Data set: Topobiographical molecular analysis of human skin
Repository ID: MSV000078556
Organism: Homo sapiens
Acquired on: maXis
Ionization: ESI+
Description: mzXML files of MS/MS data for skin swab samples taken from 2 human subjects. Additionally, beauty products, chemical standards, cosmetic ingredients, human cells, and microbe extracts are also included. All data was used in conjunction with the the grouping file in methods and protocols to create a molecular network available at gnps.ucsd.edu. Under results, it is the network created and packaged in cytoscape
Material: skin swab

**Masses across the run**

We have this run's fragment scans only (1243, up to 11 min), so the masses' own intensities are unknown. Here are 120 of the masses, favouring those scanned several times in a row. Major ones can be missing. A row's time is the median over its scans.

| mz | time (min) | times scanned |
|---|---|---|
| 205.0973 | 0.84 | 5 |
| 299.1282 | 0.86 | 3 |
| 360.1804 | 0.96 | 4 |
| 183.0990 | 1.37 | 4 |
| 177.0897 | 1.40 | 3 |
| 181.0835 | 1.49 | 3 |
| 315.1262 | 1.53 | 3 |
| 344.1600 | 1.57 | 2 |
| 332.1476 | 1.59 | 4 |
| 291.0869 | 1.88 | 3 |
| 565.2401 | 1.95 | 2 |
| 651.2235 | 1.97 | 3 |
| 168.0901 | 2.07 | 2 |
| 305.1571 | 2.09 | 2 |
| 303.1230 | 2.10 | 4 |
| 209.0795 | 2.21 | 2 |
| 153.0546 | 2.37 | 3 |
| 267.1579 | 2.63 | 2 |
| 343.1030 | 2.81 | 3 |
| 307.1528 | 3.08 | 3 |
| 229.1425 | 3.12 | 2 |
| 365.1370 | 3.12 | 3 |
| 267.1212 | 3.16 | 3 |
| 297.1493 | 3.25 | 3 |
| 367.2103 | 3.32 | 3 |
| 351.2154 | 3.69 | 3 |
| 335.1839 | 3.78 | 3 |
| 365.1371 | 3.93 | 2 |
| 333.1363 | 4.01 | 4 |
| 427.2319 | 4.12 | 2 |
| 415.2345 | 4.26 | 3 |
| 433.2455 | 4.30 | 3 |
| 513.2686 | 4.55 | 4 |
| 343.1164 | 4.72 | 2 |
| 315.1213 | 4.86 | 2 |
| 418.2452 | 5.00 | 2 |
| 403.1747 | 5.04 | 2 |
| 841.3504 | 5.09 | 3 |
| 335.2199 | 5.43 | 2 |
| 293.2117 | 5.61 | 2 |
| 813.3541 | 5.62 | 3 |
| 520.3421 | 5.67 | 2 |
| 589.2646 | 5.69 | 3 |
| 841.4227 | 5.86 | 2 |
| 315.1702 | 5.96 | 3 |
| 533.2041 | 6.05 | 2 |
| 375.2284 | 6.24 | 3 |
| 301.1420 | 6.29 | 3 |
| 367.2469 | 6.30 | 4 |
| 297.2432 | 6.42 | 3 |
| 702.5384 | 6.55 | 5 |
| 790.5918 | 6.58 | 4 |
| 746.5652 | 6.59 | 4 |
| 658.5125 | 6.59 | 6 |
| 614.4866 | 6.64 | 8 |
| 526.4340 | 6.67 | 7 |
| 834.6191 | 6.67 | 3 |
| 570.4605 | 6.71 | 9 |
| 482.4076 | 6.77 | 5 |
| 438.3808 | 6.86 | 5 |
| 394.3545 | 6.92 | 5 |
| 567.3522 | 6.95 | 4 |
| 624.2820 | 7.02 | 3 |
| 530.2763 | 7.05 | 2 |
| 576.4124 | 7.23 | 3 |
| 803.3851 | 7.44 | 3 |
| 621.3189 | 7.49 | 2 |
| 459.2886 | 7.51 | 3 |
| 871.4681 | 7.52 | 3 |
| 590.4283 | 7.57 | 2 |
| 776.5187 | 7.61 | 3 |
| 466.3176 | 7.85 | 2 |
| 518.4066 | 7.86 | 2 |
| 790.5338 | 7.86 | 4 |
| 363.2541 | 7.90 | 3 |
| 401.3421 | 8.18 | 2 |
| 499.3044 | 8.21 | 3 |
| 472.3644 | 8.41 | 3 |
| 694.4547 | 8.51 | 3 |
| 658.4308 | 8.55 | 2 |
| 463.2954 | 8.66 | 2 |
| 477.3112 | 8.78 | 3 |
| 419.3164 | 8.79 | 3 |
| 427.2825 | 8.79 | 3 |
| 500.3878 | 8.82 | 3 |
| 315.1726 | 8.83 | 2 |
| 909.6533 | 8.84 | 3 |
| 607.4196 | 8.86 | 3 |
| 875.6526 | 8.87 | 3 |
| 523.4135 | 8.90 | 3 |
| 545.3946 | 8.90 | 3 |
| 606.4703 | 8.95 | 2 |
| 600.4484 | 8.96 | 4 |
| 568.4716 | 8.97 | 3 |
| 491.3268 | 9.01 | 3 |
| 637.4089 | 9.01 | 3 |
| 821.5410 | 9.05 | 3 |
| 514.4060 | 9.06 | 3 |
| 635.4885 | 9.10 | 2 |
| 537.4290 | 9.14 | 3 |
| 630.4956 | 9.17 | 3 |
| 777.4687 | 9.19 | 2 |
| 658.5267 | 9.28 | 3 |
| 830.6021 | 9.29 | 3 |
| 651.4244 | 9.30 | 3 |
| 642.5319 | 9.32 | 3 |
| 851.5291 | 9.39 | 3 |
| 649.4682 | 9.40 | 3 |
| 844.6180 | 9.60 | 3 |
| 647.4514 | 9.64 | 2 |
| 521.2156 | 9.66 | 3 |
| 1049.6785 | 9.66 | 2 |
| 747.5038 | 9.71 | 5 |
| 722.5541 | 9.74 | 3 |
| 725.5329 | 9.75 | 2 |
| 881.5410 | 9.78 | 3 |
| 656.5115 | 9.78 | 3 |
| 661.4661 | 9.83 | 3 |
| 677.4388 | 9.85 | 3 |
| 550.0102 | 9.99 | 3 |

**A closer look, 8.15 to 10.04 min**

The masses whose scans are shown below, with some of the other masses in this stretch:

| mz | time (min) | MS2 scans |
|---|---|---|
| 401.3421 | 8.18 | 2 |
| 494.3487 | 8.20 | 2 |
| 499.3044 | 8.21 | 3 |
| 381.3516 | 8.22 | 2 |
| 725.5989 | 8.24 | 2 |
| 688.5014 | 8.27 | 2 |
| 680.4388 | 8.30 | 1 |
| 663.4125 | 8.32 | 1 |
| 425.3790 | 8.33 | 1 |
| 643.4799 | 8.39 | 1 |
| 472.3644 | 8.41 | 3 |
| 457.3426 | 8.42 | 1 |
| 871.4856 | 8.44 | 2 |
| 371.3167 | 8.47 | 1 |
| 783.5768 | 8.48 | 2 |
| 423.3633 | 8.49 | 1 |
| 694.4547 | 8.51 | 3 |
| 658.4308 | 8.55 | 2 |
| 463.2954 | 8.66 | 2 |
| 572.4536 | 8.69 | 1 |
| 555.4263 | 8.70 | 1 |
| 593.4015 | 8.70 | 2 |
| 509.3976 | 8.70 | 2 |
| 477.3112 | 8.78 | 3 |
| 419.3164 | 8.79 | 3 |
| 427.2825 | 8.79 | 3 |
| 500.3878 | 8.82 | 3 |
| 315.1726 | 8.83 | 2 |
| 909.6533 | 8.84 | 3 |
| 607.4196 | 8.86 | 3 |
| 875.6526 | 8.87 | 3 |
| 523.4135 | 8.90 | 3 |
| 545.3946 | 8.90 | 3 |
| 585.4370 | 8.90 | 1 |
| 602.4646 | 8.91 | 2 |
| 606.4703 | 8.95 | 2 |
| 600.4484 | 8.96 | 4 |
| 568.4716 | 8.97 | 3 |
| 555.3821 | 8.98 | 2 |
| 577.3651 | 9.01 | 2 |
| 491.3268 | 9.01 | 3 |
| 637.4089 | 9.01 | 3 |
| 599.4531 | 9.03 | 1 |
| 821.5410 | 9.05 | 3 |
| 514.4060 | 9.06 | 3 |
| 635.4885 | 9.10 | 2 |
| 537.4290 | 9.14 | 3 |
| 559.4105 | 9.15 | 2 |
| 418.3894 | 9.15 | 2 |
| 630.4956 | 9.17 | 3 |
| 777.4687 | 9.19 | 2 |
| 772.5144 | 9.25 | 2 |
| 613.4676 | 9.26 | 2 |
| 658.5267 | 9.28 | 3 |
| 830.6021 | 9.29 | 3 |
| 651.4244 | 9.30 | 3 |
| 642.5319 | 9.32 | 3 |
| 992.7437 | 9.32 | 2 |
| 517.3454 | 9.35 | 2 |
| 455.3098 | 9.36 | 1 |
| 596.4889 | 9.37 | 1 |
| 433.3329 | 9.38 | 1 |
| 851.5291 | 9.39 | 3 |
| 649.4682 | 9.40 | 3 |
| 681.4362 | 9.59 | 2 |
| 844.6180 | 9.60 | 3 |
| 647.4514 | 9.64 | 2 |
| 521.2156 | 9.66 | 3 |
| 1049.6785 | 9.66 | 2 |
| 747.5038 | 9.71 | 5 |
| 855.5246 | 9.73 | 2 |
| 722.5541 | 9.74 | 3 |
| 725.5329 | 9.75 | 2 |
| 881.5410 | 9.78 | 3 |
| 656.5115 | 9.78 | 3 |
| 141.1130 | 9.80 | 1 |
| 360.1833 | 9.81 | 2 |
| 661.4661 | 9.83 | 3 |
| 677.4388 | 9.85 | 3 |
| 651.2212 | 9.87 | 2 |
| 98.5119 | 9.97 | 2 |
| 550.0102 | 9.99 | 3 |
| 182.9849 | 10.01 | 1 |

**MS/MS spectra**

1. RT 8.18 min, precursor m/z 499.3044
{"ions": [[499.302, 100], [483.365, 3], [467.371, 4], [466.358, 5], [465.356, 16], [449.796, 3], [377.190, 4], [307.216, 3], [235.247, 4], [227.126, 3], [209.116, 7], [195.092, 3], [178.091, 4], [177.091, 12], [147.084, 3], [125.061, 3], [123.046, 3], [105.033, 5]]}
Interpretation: The ion is C28H44NaO6+. Another ion of the same compound would help confirm this.

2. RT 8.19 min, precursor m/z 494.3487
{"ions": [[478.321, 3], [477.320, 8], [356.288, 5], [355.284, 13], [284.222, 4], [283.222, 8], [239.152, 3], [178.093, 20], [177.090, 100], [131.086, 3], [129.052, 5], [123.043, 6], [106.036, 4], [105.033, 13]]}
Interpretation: Likely formula C28H44O6 ([M+NH4]+, ion C28H48NO6+). Confidence 0.93.
Assigned peaks:
- 477.320 = C28H45O6+
- 355.284 = C21H39O4+
- 283.222 = C17H31O3+
- 177.090 = C11H13O2+
- 123.043 = C7H7O2+
- 105.033 = C7H5O+

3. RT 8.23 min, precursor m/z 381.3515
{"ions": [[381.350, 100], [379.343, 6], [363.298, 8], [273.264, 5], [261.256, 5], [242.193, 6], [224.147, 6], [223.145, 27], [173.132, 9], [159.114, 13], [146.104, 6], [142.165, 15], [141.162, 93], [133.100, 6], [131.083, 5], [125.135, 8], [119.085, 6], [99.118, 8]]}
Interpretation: Ion formula probably C28H45+. This scan alone may not settle the call. Confidence 0.75.
Assigned peaks:
- 261.256 = C19H33+
- 173.132 = C13H17+
- 159.114 = C12H15+
- 141.162 = C10H21+
- 133.100 = C10H13+
- 131.083 = C10H11+
- 119.085 = C9H11+

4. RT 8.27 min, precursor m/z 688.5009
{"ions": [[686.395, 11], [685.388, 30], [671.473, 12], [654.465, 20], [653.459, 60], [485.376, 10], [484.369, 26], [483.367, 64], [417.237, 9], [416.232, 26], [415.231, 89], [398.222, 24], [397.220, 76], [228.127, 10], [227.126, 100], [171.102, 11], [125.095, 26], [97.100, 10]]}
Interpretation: Ion formula probably C37H70NO10+.
Assigned peaks:
- 671.473 = C37H67O10+
- 653.459 = C37H65O9+
- 485.376 = C28H53O6+
- 483.367 = C28H51O6+
- 415.231 = C21H35O8+
- 227.126 = C12H19O4+
- 171.102 = C9H15O3+
- 125.095 = C8H13O+
- 97.100 = C7H13+

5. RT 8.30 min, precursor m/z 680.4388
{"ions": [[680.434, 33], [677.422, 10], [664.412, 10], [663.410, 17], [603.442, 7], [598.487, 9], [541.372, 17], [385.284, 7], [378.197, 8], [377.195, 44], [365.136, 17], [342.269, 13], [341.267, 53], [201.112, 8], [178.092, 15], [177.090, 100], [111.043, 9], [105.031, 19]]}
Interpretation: Likely formula C37H58O10 ([M+NH4]+, ion C37H62NO10+). Confidence 0.82.
Assigned peaks:
- 680.434 = C37H62NO10+ (precursor)
- 663.410 = C37H59O10+
- 541.372 = C30H53O8+
- 377.195 = C21H29O6+
- 365.136 = C22H21O5+
- 341.267 = C20H37O4+
- 201.112 = C10H17O4+
- 177.090 = C11H13O2+
- 111.043 = C6H7O2+
- 105.031 = C7H5O+

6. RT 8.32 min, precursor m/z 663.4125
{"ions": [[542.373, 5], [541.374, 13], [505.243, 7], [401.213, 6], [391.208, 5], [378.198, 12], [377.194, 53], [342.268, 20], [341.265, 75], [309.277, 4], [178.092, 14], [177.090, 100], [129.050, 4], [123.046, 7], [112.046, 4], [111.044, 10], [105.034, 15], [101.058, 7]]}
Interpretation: Elutes with scan 5, and the two masses fit one molecule, C37H58O10, as [M+NH4]+ there and [M+H]+ here. So this ion is probably C37H59O10+.
Assigned peaks:
- 541.374 = C30H53O8+
- 505.243 = C27H37O9+
- 401.213 = C20H33O8+
- 391.208 = C22H31O6+
- 377.194 = C21H29O6+
- 341.265 = C20H37O4+
- 309.277 = C20H37O2+
- 177.090 = C11H13O2+
- 111.044 = C6H7O2+
- 105.034 = C7H5O+
- 101.058 = C5H9O2+

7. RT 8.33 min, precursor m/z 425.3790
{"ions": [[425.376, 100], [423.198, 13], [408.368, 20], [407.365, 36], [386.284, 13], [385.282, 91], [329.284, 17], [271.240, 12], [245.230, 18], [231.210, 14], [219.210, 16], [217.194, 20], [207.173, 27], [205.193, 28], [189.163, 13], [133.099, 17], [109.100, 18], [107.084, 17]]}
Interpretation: The ion is C30H49O+. Confidence 1.00.
Candidates for C30H48O [M+H]+, with the chance of each:
- 13(18)-Oleanen-3-one, CC1(C)CCC2(C)CCC3(C)C(=C2C1)CCC1C2(C)CCC(=O)C(C)(C)C2CCC13C: 8%
- Urs-12-en-3-one, CC1CCC2(C)CCC3(C)C(=CCC4C5(C)CCC(=O)C(C)(C)C5CCC43C)C2C1C: 4%
- other: 88%
Assigned peaks:
- 425.376 = C30H49O+ (precursor)
- 407.365 = C30H47+
- 329.284 = C23H37O+
- 271.240 = C20H31+
- 231.210 = C17H27+
- 219.210 = C16H27+
- 217.194 = C16H25+
- 207.173 = C14H23O+
- 205.193 = C15H25+
- 189.163 = C14H21+
- 133.099 = C10H13+
- 109.100 = C8H13+
- 107.084 = C8H11+

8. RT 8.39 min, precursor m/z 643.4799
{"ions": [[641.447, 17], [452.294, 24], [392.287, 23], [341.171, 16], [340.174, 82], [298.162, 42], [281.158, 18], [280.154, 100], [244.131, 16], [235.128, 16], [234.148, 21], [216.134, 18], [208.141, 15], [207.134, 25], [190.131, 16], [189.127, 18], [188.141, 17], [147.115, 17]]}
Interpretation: Ion formula probably C36H67O9+. This scan alone may not settle the call. Confidence 0.80.
Assigned peaks:
- 341.171 = C21H25O4+
- 189.127 = C13H17O+
- 147.115 = C11H15+

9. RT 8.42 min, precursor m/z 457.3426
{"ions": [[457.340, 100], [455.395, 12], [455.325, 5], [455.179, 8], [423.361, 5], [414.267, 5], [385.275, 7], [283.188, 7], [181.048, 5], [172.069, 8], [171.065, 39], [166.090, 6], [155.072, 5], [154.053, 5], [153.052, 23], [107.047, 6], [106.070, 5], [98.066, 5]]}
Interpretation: Ion formula probably C24H51NaO4P+. Another ion of the same compound would help confirm this.

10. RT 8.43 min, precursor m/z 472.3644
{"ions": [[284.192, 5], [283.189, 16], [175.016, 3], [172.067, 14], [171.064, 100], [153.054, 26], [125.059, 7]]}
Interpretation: Likely formula C26H46O6 ([M+NH4]+, ion C26H50NO6+). Confidence 0.91.
Assigned peaks:
- 283.189 = C16H27O4+
- 171.064 = C8H11O4+
- 153.054 = C8H9O3+
- 125.059 = C7H9O2+

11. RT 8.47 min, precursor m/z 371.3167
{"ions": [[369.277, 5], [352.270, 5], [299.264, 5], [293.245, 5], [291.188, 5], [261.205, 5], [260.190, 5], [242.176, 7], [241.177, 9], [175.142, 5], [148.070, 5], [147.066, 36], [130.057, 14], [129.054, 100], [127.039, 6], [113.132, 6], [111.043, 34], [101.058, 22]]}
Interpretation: Tentatively Di(2-ethylhexyl) adipate, CCCCC(CC)COC(=O)CCCCC(=O)OCC(CC)CCCC (C22H42O4, [M+H]+). Confidence 0.70. Likely class: Fatty Acyls.
Candidates for C22H42O4 [M+H]+, with the chance of each:
- Di(2-ethylhexyl) adipate, CCCCC(CC)COC(=O)CCCCC(=O)OCC(CC)CCCC: 70%
- bis(2,2,4-trimethylpentyl) hexanedioate, CC(C)CC(C)(C)COC(=O)CCCCC(=O)OCC(C)(C)CC(C)C: 5%
- Dioctyl adipate, CCCCCCCCOC(=O)CCCCC(=O)OCCCCCCCC: 4%
- other: 21%
Assigned peaks:
- 293.245 = C19H33O2+
- 261.205 = C14H29O4+
- 241.177 = C14H25O3+
- 147.066 = C6H11O4+
- 129.054 = C6H9O3+
- 127.039 = C6H7O3+
- 113.132 = C8H17+
- 111.043 = C6H7O2+
- 101.058 = C5H9O2+

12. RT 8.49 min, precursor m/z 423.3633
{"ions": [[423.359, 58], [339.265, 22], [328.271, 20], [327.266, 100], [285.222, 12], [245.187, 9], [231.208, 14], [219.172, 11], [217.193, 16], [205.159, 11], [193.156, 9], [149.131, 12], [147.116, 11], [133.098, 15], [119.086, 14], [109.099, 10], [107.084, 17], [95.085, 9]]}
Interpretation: Ion formula probably C30H47O+. This scan alone may not settle the call. Confidence 0.74.
Assigned peaks:
- 423.359 = C30H47O+ (precursor)
- 339.265 = C24H35O+
- 327.266 = C23H35O+
- 285.222 = C20H29O+
- 245.187 = C17H25O+
- 231.208 = C17H27+
- 219.172 = C15H23O+
- 217.193 = C16H25+
- 205.159 = C14H21O+
- 193.156 = C13H21O+
- 149.131 = C11H17+
- 147.116 = C11H15+
- 119.086 = C9H11+
- 109.099 = C8H13+
- 107.084 = C8H11+
- 95.085 = C7H11+

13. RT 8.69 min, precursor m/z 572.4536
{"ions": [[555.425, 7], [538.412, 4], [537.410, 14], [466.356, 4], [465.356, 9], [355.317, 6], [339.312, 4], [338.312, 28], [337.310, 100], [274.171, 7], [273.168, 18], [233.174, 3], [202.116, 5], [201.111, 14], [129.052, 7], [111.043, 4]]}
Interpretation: Likely formula C32H58O7 ([M+NH4]+, ion C32H62NO7+). Confidence 0.96.
Assigned peaks:
- 555.425 = C32H59O7+
- 537.410 = C32H57O6+
- 355.317 = C22H43O3+
- 337.310 = C22H41O2+
- 273.168 = C14H25O5+
- 201.111 = C10H17O4+
- 129.052 = C6H9O3+
- 111.043 = C6H7O2+

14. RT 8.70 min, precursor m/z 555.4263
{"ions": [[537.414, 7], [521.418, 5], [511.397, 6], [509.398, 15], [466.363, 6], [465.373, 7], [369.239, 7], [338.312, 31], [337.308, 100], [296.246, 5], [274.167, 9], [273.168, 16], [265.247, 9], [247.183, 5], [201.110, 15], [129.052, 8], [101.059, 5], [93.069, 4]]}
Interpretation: Appears at about the same time as scan 13, and together they fit one molecule, C32H58O7, as [M+NH4]+ there and [M+H]+ here. The ion is then C32H59O7+.
Assigned peaks:
- 537.414 = C32H57O6+
- 511.397 = C30H55O6+
- 337.308 = C22H41O2+
- 273.168 = C14H25O5+
- 201.110 = C10H17O4+
- 129.052 = C6H9O3+
- 101.059 = C5H9O2+
- 93.069 = C7H9+

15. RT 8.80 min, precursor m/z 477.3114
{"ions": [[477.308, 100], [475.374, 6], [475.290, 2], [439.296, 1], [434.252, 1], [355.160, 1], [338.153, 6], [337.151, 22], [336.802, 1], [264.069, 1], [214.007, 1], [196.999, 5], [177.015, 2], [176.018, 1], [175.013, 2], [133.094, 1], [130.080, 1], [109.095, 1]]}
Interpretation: Likely formula C26H47O4P ([M+Na]+, ion C26H47NaO4P+). Confidence 0.91.
Candidates for C26H47O4P [M+Na]+, with the chance of each:
- bis(8-methylnonyl) phenyl phosphate, CC(C)CCCCCCCOP(=O)(OCCCCCCCC(C)C)Oc1ccccc1: 41%
- didecyl phenyl phosphate, CCCCCCCCCCOP(=O)(OCCCCCCCCCC)Oc1ccccc1: 22%
- (4-hydroxyphenyl) bis(8-methylnonyl) phosphite, CC(C)CCCCCCCOP(OCCCCCCCC(C)C)Oc1ccc(O)cc1: 5%
- other: 32%
Assigned peaks:
- 477.308 = C26H47NaO4P+ (precursor)
- 337.151 = C16H27NaO4P+

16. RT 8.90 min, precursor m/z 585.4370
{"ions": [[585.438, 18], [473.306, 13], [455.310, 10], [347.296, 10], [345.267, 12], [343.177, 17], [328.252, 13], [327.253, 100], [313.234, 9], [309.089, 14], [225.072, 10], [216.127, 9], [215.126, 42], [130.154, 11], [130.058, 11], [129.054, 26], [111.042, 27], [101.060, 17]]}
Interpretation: Ion formula probably C33H61O8+. Another ion of the same compound would help confirm this. Confidence 0.81.
Assigned peaks:
- 585.438 = C33H61O8+ (precursor)
- 473.306 = C25H45O8+
- 347.296 = C23H39O2+
- 343.177 = C17H27O7+
- 327.253 = C19H35O4+
- 313.234 = C18H33O4+
- 225.072 = C11H13O5+
- 215.126 = C11H19O4+
- 129.054 = C6H9O3+
- 111.042 = C6H7O2+
- 101.060 = C5H9O2+

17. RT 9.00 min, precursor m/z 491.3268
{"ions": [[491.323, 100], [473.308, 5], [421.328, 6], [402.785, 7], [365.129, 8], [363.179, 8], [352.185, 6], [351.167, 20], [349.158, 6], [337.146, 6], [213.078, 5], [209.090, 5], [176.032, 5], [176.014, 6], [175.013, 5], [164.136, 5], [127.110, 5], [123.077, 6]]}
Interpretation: Ion formula probably C27H49NaO4P+. Another ion of the same compound would help confirm this.

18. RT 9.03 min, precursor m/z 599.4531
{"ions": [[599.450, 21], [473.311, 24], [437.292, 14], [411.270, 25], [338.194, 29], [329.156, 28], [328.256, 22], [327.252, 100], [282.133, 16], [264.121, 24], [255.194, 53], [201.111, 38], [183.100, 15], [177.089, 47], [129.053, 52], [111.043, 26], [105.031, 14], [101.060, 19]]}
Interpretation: Likely formula C34H62O8 ([M+H]+, ion C34H63O8+). Confidence 0.92. Likely class: Fatty Acyls.
Assigned peaks:
- 599.450 = C34H63O8+ (precursor)
- 473.311 = C25H45O8+
- 411.270 = C23H39O6+
- 329.156 = C16H25O7+
- 327.252 = C19H35O4+
- 255.194 = C15H27O3+
- 201.111 = C10H17O4+
- 183.100 = C10H15O3+
- 177.089 = C11H13O2+
- 129.053 = C6H9O3+
- 111.043 = C6H7O2+
- 105.031 = C7H5O+
- 101.060 = C5H9O2+

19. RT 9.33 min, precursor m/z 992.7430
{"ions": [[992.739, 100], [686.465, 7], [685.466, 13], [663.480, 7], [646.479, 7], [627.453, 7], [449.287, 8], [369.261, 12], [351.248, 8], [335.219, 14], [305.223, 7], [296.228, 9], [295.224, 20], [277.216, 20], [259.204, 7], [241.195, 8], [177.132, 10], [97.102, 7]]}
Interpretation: Ion formula probably C57H102NO12+. Confidence 0.57.
Assigned peaks:
- 992.739 = C57H102NO12+ (precursor)
- 663.480 = C39H67O8+
- 646.479 = C35H68NO9+
- 369.261 = C21H37O5+
- 351.248 = C21H35O4+
- 335.219 = C20H31O4+
- 305.223 = C23H29+
- 295.224 = C18H31O3+
- 277.216 = C18H29O2+
- 259.204 = C18H27O+
- 241.195 = C18H25+
- 97.102 = C7H13+

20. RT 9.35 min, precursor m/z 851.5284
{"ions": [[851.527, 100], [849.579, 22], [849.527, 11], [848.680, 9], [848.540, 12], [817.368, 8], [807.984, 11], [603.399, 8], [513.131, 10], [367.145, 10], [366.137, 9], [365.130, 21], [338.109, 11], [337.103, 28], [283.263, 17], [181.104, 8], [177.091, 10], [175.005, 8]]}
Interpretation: Ion formula probably C45H80KO12+. Another ion of the same compound would help confirm this.

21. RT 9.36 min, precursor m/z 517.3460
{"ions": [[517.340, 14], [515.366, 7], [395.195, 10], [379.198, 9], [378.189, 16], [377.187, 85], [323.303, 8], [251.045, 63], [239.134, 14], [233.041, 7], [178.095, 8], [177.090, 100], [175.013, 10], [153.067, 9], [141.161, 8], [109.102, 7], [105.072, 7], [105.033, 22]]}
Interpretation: Ion formula probably C31H50O4P+. Confidence 0.67.
Assigned peaks:
- 517.340 = C31H50O4P+ (precursor)
- 379.198 = C21H32O4P+
- 377.187 = C21H30O4P+
- 175.013 = C6H8O4P+
- 109.102 = C8H13+
- 105.033 = C7H5O+

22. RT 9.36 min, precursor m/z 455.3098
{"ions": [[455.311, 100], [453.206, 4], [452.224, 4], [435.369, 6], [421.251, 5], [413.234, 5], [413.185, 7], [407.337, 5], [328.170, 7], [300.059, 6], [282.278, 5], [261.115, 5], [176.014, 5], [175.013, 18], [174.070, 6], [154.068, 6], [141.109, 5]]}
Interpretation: The ion is C27H44NaO4+. Another ion of the same compound would help confirm this.

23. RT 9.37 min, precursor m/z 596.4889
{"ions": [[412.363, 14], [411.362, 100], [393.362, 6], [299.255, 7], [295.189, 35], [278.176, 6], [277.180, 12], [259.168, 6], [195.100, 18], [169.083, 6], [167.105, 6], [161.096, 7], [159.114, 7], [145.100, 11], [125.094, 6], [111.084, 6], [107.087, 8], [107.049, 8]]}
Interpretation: Ion formula probably C35H66NO6+. This scan alone may not settle the call. Some main peaks are unassigned, so the spectrum may be mixed.

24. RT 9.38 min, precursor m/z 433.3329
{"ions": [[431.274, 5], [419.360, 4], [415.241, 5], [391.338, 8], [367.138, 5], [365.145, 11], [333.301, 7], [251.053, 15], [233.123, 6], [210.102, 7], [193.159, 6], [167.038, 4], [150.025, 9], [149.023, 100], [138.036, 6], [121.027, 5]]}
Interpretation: The ion is C27H45O4+. Confidence 0.93.
Assigned peaks:
- 333.301 = C19H41O4+
- 193.159 = C13H21O+
- 149.023 = C8H5O3+
- 121.027 = C7H5O2+

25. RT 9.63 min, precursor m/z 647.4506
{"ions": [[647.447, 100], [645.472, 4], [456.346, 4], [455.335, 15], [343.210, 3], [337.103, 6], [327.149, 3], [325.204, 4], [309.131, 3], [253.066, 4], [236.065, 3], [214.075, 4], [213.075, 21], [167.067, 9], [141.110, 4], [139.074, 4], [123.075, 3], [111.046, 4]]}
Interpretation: Likely formula C36H64O8 ([M+Na]+, ion C36H64NaO8+). Another ion of the same compound would help confirm this. Confidence 0.72.
Assigned peaks:
- 647.447 = C36H64NaO8+ (precursor)
- 213.075 = C10H13O5+
- 139.074 = C8H11O2+

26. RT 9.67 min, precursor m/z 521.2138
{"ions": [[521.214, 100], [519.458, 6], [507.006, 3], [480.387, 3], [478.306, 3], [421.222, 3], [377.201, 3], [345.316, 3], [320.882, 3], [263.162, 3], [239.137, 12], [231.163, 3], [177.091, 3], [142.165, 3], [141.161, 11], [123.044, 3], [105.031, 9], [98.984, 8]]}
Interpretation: Likely formula C28H34O8 ([M+Na]+, ion C28H34NaO8+). Another ion of the same compound would help confirm this. Confidence 0.82.
Assigned peaks:
- 521.214 = C28H34NaO8+ (precursor)
- 239.137 = C15H20NaO+
- 177.091 = C11H13O2+
- 141.161 = C10H21+
- 123.044 = C7H7O2+

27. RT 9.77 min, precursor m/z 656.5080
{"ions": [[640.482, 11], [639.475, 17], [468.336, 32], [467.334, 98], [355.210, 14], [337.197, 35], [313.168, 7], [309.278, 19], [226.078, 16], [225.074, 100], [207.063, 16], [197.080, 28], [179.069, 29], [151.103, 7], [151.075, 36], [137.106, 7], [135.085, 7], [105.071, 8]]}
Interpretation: Ion formula probably C37H70NO8+. This scan alone may not settle the call. Confidence 0.66.
Assigned peaks:
- 640.482 = C36H66NO8+
- 639.475 = C37H67O8+
- 467.334 = C27H47O6+
- 355.210 = C19H31O6+
- 309.278 = C20H37O2+
- 225.074 = C11H13O5+
- 207.063 = C11H11O4+
- 197.080 = C10H13O4+
- 179.069 = C10H11O3+
- 151.075 = C9H11O2+
- 105.071 = C8H9+

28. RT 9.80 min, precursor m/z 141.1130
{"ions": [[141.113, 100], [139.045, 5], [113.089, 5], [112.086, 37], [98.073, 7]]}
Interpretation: Tentatively Methenamine, C1N2CN3CN1CN(C2)C3 (C6H12N4, [M+H]+). Confidence 0.61.
Candidates for C6H12N4 [M+H]+, with the chance of each:
- Methenamine, C1N2CN3CN1CN(C2)C3: 61%
- 1,3,5-triazatricyclo[3.3.1.03,7]nonan-7-amine, NC12CN3CN(CN1C3)C2: 7%
- 1,3,5,7-tetrazatricyclo[5.1.1.13,5]decane, C1N2CN1CN1CN(C1)C2: 4%
- other: 28%
Assigned peaks:
- 141.113 = C6H13N4+ (precursor)
- 112.086 = C5H10N3+

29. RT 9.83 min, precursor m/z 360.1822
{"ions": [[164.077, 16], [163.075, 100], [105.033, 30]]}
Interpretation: [M+NH4]+ of C20H22O5; probably Di(propylene glycol) dibenzoate, CC(COCC(C)OC(=O)c1ccccc1)OC(=O)c1ccccc1 or a near isomer. Confidence 0.82. Likely class: Benzene and substituted derivatives.
Candidates for C20H22O5 [M+NH4]+, with the chance of each:
- Di(propylene glycol) dibenzoate, CC(COCC(C)OC(=O)c1ccccc1)OC(=O)c1ccccc1: 34%
- 2-(2-benzoyloxypropoxy)propyl benzoate, CC(COC(=O)c1ccccc1)OCC(C)OC(=O)c1ccccc1: 14%
- 2-(1-benzoyloxypropan-2-yloxy)propyl benzoate, CC(COC(=O)c1ccccc1)OC(C)COC(=O)c1ccccc1: 6%
- 3-(3-benzoyloxypropoxy)propyl benzoate, O=C(OCCCOCCCOC(=O)c1ccccc1)c1ccccc1: 4%
- other: 42%
Assigned peaks:
- 163.075 = C10H11O2+
- 105.033 = C7H5O+

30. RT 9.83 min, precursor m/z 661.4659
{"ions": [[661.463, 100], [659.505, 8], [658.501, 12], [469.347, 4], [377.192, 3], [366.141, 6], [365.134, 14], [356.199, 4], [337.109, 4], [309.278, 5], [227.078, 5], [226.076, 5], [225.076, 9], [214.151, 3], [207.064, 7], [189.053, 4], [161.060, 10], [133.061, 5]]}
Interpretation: Ion formula probably C37H66NaO8+. Another ion of the same compound would help confirm this.

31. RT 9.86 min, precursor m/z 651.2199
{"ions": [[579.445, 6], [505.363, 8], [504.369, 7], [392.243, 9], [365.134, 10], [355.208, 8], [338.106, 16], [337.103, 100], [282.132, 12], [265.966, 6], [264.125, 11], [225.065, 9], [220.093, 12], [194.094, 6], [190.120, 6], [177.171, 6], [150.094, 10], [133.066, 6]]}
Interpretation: Ion formula probably C36H36NaO10+. This scan alone may not settle the call. Confidence 0.89.

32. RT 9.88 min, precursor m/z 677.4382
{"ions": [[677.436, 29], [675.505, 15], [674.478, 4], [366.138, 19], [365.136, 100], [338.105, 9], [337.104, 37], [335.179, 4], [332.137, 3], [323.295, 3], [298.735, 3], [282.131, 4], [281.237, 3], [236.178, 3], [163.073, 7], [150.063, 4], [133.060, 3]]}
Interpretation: Ion formula probably C37H66KO8+. Another ion of the same compound would help confirm this.

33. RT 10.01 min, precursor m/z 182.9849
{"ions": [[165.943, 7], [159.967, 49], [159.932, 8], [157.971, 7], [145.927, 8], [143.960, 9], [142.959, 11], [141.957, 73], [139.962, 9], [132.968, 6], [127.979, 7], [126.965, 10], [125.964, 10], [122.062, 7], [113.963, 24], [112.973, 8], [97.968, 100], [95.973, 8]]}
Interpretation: Likely inorganic or metal-containing ion. This scan alone may not settle the call. Confidence 0.72.

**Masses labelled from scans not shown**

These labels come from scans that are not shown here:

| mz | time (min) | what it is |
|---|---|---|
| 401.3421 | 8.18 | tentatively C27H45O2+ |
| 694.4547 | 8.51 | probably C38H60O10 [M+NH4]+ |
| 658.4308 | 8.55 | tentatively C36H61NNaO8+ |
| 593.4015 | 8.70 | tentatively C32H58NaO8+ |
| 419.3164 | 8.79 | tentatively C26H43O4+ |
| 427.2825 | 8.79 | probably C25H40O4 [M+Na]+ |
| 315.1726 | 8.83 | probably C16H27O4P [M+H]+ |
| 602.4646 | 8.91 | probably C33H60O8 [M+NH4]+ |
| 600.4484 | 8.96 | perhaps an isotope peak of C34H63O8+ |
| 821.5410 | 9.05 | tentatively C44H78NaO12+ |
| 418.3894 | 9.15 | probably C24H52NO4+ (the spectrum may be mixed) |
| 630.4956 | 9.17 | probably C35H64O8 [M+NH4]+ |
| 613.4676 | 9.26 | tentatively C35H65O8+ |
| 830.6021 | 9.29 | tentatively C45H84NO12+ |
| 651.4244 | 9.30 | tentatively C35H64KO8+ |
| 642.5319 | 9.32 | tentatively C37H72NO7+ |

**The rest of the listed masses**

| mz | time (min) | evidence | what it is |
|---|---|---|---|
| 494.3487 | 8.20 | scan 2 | probably C28H44O6 [M+NH4]+ |
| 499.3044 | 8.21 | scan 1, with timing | probably [M+Na]+ of the molecule that gives 494.3487 (C28H44O6) |
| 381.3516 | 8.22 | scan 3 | tentatively C28H45+ |
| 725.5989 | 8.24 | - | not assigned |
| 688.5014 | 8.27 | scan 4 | tentatively C37H70NO10+ |
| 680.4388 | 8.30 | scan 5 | probably C37H58O10 [M+NH4]+ |
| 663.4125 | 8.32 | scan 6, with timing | probably [M+H]+ of the molecule that gives 680.4388 (C37H58O10) |
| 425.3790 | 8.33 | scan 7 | C30H49O+ |
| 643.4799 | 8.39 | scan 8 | tentatively C36H67O9+ |
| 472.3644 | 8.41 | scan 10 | probably C26H46O6 [M+NH4]+ |
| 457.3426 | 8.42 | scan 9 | tentatively C24H51NaO4P+ |
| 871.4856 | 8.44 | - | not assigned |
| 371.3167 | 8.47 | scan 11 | tentatively Di(2-ethylhexyl) adipate, C22H42O4 [M+H]+, usually a lab contaminant |
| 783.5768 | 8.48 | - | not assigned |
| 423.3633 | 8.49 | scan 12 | tentatively C30H47O+ |
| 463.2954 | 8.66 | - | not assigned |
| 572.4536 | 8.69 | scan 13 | probably C32H58O7 [M+NH4]+ |
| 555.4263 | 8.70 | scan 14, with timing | probably [M+H]+ of the molecule that gives 572.4536 (C32H58O7) |
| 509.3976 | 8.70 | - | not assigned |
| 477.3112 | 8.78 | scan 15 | probably C26H47O4P [M+Na]+ |
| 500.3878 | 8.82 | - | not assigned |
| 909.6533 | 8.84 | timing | probably [2M+H]+ of the molecule that gives 477.3112 (C26H47O4P) |
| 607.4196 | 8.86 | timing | probably [M+Na]+ of the molecule that gives 602.4646 (C33H60O8) |
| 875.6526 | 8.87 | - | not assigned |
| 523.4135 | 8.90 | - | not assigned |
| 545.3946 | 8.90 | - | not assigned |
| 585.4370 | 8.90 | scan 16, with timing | probably [M+H]+ of the molecule that gives 602.4646 (C33H60O8) |
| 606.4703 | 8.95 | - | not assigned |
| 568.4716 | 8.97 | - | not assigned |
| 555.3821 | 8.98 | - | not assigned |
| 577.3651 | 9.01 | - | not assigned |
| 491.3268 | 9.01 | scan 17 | tentatively C27H49NaO4P+ |
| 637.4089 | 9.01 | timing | probably [M+K]+ of the molecule that gives 599.4531 (C34H62O8) |
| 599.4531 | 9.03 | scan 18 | probably C34H62O8 [M+H]+ |
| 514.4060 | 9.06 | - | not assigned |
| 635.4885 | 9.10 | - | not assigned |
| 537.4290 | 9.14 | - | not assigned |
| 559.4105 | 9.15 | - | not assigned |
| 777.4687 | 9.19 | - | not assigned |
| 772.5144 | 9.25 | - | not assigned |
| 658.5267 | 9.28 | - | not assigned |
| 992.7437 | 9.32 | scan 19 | tentatively C57H102NO12+ |
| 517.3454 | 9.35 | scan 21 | tentatively C31H50O4P+ |
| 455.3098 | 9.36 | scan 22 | probably C27H44NaO4+ |
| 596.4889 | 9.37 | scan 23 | tentatively C35H66NO6+ (the spectrum may be mixed) |
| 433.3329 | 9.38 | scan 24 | C27H45O4+ |
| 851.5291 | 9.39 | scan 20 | tentatively C45H80KO12+ |
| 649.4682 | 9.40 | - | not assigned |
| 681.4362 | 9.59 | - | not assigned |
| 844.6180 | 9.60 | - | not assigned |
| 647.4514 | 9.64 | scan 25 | probably C36H64O8 [M+Na]+ |
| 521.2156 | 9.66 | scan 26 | probably C28H34O8 [M+Na]+ |
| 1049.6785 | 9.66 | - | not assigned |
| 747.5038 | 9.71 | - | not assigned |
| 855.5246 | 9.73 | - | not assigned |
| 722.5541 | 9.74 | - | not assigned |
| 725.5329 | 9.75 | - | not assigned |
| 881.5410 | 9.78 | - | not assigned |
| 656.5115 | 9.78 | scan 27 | tentatively C37H70NO8+ |
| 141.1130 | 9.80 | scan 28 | tentatively Methenamine, C6H12N4 [M+H]+, usually a lab contaminant |
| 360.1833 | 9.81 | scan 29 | likely Di(propylene glycol) dibenzoate or an isomer, C20H22O5 [M+NH4]+, usually a lab contaminant |
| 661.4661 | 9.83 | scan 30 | tentatively C37H66NaO8+ |
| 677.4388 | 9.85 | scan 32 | tentatively C37H66KO8+ |
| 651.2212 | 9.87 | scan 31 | tentatively C36H36NaO10+ |
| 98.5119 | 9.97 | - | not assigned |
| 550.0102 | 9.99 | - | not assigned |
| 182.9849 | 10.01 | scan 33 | probably an inorganic or metal-containing ion |

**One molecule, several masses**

- At 8.20 min, 2 masses probably come from one molecule, C28H44O6: 494.3487 [M+NH4]+ and 499.3044 [M+Na]+.
- At 8.30 min, 2 masses probably come from one molecule, C37H58O10: 680.4388 [M+NH4]+ and 663.4125 [M+H]+.
- At 8.69 min, 2 masses probably come from one molecule, C32H58O7: 572.4536 [M+NH4]+ and 555.4263 [M+H]+.
- At 8.78 min, 2 masses probably come from one molecule, C26H47O4P: 477.3112 [M+Na]+ and 909.6533 [2M+H]+.
- At 8.91 min, 3 masses probably come from one molecule, C33H60O8: 602.4646 [M+NH4]+, 585.4370 [M+H]+ and 607.4196 [M+Na]+.
- At 9.03 min, 2 masses probably come from one molecule, C34H62O8: 599.4531 [M+H]+ and 637.4089 [M+K]+.